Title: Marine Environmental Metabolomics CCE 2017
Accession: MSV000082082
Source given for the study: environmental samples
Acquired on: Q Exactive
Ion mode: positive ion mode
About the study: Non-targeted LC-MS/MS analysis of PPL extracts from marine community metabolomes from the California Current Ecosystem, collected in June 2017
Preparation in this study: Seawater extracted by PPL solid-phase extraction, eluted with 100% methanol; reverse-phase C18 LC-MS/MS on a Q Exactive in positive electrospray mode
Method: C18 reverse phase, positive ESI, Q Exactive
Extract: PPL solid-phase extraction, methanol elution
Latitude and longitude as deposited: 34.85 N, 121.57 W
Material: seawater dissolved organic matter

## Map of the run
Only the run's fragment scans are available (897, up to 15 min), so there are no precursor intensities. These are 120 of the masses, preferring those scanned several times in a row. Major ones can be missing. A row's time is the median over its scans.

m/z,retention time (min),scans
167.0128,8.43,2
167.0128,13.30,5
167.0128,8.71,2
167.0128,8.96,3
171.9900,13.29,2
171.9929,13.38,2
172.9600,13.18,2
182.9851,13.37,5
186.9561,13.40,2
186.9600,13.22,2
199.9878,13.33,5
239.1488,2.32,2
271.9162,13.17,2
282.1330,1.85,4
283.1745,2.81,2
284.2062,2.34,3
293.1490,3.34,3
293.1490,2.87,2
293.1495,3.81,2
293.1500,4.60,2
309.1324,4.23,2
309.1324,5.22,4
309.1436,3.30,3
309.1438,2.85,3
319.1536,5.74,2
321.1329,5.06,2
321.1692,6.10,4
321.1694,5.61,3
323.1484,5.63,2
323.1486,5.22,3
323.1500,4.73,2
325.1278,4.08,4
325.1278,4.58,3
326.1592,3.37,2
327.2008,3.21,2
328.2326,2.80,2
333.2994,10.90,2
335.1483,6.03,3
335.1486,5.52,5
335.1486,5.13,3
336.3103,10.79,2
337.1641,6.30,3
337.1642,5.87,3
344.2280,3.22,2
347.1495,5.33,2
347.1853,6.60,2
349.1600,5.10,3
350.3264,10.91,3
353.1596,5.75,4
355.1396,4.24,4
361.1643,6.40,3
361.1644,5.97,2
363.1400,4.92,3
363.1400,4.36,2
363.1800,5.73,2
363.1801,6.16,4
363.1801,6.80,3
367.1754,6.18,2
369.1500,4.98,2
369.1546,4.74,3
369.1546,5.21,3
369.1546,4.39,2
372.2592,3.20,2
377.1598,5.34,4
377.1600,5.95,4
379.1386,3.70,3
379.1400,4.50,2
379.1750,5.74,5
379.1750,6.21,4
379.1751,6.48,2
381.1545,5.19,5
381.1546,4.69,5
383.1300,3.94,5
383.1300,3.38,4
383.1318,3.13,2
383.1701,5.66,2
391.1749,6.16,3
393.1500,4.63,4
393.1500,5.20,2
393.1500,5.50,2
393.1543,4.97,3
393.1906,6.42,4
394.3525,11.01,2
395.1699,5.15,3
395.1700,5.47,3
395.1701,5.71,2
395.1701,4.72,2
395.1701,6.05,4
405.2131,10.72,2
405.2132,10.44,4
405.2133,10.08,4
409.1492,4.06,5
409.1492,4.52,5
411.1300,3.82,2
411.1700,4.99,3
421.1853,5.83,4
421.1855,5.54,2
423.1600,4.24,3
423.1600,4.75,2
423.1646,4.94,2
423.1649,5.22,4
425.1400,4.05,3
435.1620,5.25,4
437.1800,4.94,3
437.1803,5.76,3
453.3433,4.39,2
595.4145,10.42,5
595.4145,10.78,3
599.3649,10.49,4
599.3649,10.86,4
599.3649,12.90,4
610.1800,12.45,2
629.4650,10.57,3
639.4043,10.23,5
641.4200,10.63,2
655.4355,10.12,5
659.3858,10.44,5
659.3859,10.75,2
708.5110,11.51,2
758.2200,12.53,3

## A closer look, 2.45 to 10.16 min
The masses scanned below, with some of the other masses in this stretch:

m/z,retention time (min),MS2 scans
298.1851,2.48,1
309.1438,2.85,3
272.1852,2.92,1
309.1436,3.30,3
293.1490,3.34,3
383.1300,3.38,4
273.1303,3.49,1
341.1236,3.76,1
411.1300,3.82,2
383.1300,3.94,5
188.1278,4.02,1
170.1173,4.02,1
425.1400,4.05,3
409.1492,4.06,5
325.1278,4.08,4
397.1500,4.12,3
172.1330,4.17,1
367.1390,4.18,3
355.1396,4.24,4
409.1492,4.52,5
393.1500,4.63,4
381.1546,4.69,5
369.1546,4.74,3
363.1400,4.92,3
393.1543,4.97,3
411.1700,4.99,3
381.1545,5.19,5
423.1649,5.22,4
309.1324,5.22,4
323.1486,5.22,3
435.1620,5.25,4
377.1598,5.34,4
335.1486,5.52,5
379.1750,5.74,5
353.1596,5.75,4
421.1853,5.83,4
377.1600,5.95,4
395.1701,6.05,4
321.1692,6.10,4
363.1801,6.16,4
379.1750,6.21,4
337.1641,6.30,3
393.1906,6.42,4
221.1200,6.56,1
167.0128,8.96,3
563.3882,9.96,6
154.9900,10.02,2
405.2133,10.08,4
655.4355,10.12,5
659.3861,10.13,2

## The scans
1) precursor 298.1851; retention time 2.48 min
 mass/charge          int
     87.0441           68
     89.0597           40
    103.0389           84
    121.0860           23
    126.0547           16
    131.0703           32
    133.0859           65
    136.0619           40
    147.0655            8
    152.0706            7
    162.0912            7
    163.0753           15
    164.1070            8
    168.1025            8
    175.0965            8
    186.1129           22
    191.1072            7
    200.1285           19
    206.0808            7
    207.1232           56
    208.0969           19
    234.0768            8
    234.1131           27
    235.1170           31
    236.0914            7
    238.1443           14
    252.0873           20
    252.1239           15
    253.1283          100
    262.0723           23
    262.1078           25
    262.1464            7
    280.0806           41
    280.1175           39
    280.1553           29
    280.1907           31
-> Peaks explained: 253.1283 C10H21O7+, 207.1232 C9H19O5+, 133.0859 C6H13O3+, 103.0389 C4H7O3+, 89.0597 C4H9O2+, 87.0441 C4H7O2+. Ion formula C12H28NO7+; adduct and structure open. (p = 0.94)

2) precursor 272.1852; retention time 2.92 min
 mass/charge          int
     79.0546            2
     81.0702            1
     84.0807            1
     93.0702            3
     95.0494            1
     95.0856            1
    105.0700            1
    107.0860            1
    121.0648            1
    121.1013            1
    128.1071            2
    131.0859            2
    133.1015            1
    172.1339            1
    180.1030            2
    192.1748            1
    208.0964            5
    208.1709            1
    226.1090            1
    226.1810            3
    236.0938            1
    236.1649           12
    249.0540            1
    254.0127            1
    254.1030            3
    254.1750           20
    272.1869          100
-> Fragments: 254.1750 C14H24NO3+, 236.1649 C14H22NO2+, 93.0702 C7H9+. Ion C14H26NO4+, likely [M+H]+ of C14H25NO4; structure open. (p = 0.73)

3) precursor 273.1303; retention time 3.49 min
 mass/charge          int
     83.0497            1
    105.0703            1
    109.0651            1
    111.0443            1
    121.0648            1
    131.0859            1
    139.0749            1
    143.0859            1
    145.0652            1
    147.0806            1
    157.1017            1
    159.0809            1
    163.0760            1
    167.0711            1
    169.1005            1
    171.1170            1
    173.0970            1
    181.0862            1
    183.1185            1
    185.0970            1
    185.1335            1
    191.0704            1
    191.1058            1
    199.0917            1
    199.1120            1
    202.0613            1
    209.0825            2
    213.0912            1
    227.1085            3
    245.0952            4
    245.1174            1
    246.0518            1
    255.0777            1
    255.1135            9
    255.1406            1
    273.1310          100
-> By mass alone: 171.1170 C13H15+, 143.0859 C11H11+, 131.0859 C10H11+, 121.0648 C8H9O+, 83.0497 C5H7O+.

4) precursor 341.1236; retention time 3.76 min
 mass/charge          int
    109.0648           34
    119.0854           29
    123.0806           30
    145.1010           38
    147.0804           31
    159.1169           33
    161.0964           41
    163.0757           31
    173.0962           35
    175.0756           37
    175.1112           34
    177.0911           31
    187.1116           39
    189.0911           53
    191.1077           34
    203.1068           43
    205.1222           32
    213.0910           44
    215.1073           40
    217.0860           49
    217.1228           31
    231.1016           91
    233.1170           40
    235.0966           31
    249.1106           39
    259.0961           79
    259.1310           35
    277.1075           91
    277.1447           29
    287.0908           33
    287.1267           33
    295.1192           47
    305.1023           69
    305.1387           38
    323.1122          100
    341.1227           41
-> Fragment formulas: 323.1122 C16H19O7+, 305.1023 C16H17O6+, 277.1075 C15H17O5+, 259.0961 C15H15O4+, 231.1016 C14H15O3+, 189.0911 C12H13O2+. Ion C16H21O8+, likely [M+H]+ of C16H20O8; structure open. (p = 0.95)

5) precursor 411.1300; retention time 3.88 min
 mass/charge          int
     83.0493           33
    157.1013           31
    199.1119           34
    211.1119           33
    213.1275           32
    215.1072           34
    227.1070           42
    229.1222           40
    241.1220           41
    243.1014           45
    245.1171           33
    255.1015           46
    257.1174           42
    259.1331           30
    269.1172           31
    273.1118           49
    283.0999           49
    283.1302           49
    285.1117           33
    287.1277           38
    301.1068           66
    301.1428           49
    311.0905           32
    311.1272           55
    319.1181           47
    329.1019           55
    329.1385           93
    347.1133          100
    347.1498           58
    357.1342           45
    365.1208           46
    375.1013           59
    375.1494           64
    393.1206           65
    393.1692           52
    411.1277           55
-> Ion C19H23O10+, likely [M+H]+ of C19H22O10; structure open. (p = 0.83)

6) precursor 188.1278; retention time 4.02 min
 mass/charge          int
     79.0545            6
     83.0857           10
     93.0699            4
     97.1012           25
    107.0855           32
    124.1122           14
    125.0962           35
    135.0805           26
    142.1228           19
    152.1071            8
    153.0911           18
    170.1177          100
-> Assigned ions: 170.1177 C9H16NO2+, 135.0805 C9H11O+, 125.0962 C8H13O+, 107.0855 C8H11+. [M+H]+ of C9H17NO3; best candidate, uncertain: 9-amino-9-oxononanoic acid, NC(=O)CCCCCCCC(=O)O. (p = 0.53).
Chance of each structure for C9H17NO3 [M+H]+:
9-amino-9-oxononanoic acid, NC(=O)CCCCCCCC(=O)O (53%)
8-amino-7-oxononanoic acid, CC(N)C(=O)CCCCCC(=O)O (7%)
8-amino-2-methyl-8-oxooctanoic acid, CC(CCCCCC(N)=O)C(=O)O (5%)
something else (35%)

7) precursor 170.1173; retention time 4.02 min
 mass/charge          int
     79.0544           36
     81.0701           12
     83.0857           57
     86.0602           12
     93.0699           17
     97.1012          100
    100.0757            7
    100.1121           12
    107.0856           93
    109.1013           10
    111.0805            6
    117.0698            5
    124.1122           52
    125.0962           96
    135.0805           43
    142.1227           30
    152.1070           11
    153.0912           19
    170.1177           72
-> Comes out with scan 6, and together they fit one molecule, C9H17NO3, as [M+H]+ there and [M+H-H2O]+ here. So this ion is probably C9H16NO2+.

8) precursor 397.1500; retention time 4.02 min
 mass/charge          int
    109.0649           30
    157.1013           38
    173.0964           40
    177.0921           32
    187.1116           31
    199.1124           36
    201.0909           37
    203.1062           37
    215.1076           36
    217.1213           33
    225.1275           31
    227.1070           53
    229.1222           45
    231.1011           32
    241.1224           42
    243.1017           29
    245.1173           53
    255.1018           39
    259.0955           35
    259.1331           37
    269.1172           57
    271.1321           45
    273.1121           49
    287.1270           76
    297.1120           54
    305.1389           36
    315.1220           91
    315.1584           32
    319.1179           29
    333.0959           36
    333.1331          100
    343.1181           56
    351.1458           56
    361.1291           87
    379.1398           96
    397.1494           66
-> Assigned ions: 379.1398 C19H23O8+, 333.1331 C18H21O6+. Ion C19H25O9+, likely [M+H]+ of C19H24O9; structure open. (p = 0.95)

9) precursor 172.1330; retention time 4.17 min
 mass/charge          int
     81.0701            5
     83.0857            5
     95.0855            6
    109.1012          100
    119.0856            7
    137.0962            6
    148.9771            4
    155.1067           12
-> Peaks explained: 155.1067 C9H15O2+, 119.0856 C9H11+, 109.1012 C8H13+, 95.0855 C7H11+. Ion C9H18NO2+, likely [M+NH4]+ of C9H14O2; structure open. (p = 0.83)

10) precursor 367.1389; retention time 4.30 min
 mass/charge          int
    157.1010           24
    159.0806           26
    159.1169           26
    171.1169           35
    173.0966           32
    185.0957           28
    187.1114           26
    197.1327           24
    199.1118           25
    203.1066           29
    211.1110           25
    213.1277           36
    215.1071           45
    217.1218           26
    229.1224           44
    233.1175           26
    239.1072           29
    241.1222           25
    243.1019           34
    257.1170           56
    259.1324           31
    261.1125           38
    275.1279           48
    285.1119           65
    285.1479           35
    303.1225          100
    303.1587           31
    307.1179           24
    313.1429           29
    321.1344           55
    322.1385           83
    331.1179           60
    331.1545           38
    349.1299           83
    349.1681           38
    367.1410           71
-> Fragments: 331.1179 C18H19O6+, 321.1344 C17H21O6+, 303.1225 C17H19O5+, 285.1119 C17H17O4+, 275.1279 C16H19O4+, 257.1170 C16H17O3+. Ion formula C18H23O8+; adduct and structure open. May be an in-source fragment. (p = 0.99)

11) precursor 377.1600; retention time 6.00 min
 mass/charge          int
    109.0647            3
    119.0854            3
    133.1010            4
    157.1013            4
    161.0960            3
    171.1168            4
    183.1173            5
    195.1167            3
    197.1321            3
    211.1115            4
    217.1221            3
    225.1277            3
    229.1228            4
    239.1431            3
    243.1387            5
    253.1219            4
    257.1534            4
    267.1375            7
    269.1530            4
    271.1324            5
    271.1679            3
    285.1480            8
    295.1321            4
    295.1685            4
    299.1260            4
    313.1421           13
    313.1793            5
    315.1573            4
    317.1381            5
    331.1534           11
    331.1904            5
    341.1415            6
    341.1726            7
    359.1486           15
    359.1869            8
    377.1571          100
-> Neutral losses: H2O to 359.1486, C2H4O2 to 317.1381. By mass alone: 171.1168 C13H15+, 133.1010 C10H13+, 119.0854 C9H11+, 109.0647 C7H9O+.

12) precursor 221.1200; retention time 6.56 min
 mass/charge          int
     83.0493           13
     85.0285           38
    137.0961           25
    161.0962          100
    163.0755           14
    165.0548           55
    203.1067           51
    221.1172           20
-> Ion C13H17O3+, likely [M+H]+ of C13H16O3; structure open. (p = 0.80)

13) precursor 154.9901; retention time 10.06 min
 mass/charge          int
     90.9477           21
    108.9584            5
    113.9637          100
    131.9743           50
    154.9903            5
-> Likely inorganic or metal-containing ion. (p = 0.80)

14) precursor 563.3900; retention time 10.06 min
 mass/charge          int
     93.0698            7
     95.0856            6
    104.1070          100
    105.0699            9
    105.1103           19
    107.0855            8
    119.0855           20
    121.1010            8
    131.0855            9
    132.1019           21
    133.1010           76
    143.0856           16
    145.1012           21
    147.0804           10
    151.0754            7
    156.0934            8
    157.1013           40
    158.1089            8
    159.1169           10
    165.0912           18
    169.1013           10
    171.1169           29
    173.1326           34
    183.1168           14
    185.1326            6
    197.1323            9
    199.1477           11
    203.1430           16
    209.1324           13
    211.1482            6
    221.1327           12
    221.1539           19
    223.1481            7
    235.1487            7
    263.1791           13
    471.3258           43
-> Ion formula probably C40H51O2+. This scan alone may not settle the call. (p = 0.77)

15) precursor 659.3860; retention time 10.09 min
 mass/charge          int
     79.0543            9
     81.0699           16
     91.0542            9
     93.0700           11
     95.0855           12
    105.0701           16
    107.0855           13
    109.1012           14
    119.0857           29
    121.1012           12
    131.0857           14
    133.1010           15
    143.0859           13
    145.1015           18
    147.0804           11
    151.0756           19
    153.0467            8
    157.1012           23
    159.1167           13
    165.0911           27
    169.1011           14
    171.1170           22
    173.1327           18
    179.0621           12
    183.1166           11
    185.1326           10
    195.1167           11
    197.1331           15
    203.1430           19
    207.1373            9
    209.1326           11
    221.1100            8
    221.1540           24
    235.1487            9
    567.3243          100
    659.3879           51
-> Ranked ion formulas (unconfirmed): C41H56O5P+ 0.20; C31H55N4O11+ 0.17. By mass alone: 173.1327 C13H17+, 171.1170 C13H15+, 165.0911 C10H13O2+, 151.0756 C9H11O2+, 119.0857 C9H11+.

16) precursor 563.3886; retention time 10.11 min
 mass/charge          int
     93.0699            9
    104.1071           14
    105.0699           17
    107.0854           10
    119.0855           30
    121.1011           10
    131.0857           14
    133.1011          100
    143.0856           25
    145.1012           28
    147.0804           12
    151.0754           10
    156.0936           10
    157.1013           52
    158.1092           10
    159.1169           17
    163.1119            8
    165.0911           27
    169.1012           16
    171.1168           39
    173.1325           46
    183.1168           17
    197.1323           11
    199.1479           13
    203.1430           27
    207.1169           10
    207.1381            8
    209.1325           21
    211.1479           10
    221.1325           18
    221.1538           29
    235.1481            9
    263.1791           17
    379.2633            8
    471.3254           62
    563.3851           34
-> Assigned product ions: 471.3254 C33H43O2+, 221.1538 C14H21O2+, 173.1325 C13H17+, 171.1168 C13H15+, 133.1011 C10H13+, 119.0855 C9H11+. Ion C40H51O2+, likely [M+H]+ of C40H50O2; structure open. (p = 0.80) Class: Prenol lipids.

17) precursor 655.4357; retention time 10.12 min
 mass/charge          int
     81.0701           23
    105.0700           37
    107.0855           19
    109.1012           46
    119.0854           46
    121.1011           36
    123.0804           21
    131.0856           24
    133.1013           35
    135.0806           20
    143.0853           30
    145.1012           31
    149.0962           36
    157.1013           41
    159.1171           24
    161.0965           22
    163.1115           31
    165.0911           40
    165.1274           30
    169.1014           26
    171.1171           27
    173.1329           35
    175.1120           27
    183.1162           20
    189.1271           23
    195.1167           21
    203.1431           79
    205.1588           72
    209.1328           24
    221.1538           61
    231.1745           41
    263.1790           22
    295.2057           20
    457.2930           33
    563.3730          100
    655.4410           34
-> Fragment formulas: 563.3730 C36H51O5+, 221.1538 C14H21O2+, 205.1588 C14H21O+, 203.1431 C14H19O+. Ion formula probably C43H59O5+. (p = 0.58)

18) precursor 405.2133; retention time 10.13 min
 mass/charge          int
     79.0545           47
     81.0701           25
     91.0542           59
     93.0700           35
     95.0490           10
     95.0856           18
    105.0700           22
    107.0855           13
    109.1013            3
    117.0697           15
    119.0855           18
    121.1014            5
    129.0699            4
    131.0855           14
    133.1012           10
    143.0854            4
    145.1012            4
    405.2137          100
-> Ion formula probably C20H29N4O5+. The call may need more than this one scan. (p = 0.70).
Chance of each structure for C20H28N4O5 [M+H]+:
CCC(C)C(NC(=O)C(CO)NC(=O)C(N)Cc1c[nH]c2ccccc12)C(=O)O (7%)
CC(C)CC(NC(=O)C(CO)NC(=O)C(N)Cc1c[nH]c2ccccc12)C(=O)O (3%)
something else (90%)

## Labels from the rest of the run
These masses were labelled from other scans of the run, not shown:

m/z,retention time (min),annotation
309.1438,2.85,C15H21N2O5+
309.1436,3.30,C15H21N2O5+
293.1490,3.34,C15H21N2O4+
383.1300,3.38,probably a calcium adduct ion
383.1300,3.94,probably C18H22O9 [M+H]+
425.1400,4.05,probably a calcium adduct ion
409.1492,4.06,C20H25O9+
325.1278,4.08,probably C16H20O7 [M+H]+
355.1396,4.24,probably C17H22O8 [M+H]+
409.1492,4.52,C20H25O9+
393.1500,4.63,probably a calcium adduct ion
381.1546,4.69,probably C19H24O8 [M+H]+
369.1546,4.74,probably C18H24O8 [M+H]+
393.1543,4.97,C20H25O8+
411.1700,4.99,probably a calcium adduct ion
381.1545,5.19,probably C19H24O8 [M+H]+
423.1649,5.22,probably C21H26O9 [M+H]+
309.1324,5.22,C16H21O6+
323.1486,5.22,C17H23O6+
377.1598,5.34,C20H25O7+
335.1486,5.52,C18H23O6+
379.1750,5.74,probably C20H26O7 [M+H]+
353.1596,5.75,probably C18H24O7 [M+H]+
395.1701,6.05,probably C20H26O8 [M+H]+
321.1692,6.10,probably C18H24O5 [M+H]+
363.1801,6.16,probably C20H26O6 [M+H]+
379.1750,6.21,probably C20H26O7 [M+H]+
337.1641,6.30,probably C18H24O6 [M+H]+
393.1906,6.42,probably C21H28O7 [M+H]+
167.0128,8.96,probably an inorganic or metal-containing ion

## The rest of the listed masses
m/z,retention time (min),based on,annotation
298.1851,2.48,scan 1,C12H28NO7+
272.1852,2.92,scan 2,probably C14H25NO4 [M+H]+
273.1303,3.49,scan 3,unknown
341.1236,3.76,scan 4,probably C16H20O8 [M+H]+
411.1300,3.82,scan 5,probably C19H22O10 [M+H]+
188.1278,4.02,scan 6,"tentatively 9-amino-9-oxononanoic acid, C9H17NO3 [M+H]+"
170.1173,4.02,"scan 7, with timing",probably [M+H-H2O]+ of the molecule that gives 188.1278 (tentatively 9-amino-9-oxononanoic acid)
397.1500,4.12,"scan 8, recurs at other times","probably C19H24O9 [M+H]+ (perhaps background, or a peak's tail)"
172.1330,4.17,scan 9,probably C9H14O2 [M+NH4]+
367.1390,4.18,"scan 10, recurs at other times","C18H23O8+ (perhaps background, or a peak's tail)"
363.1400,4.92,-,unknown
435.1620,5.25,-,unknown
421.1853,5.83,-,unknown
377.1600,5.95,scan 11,unknown
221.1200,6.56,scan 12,probably C13H16O3 [M+H]+
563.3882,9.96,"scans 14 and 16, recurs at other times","probably C40H50O2 [M+H]+ (perhaps background, or a peak's tail)"
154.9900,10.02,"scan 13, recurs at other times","probably an inorganic or metal-containing ion (perhaps background, or a peak's tail)"
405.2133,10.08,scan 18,tentatively C20H29N4O5+
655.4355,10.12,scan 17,tentatively C43H59O5+
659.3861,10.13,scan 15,unknown

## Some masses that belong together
- At 4.02 min, 2 masses probably come from one molecule, tentatively 9-amino-9-oxononanoic acid (C9H17NO3): 188.1278 [M+H]+ and 170.1173 [M+H-H2O]+.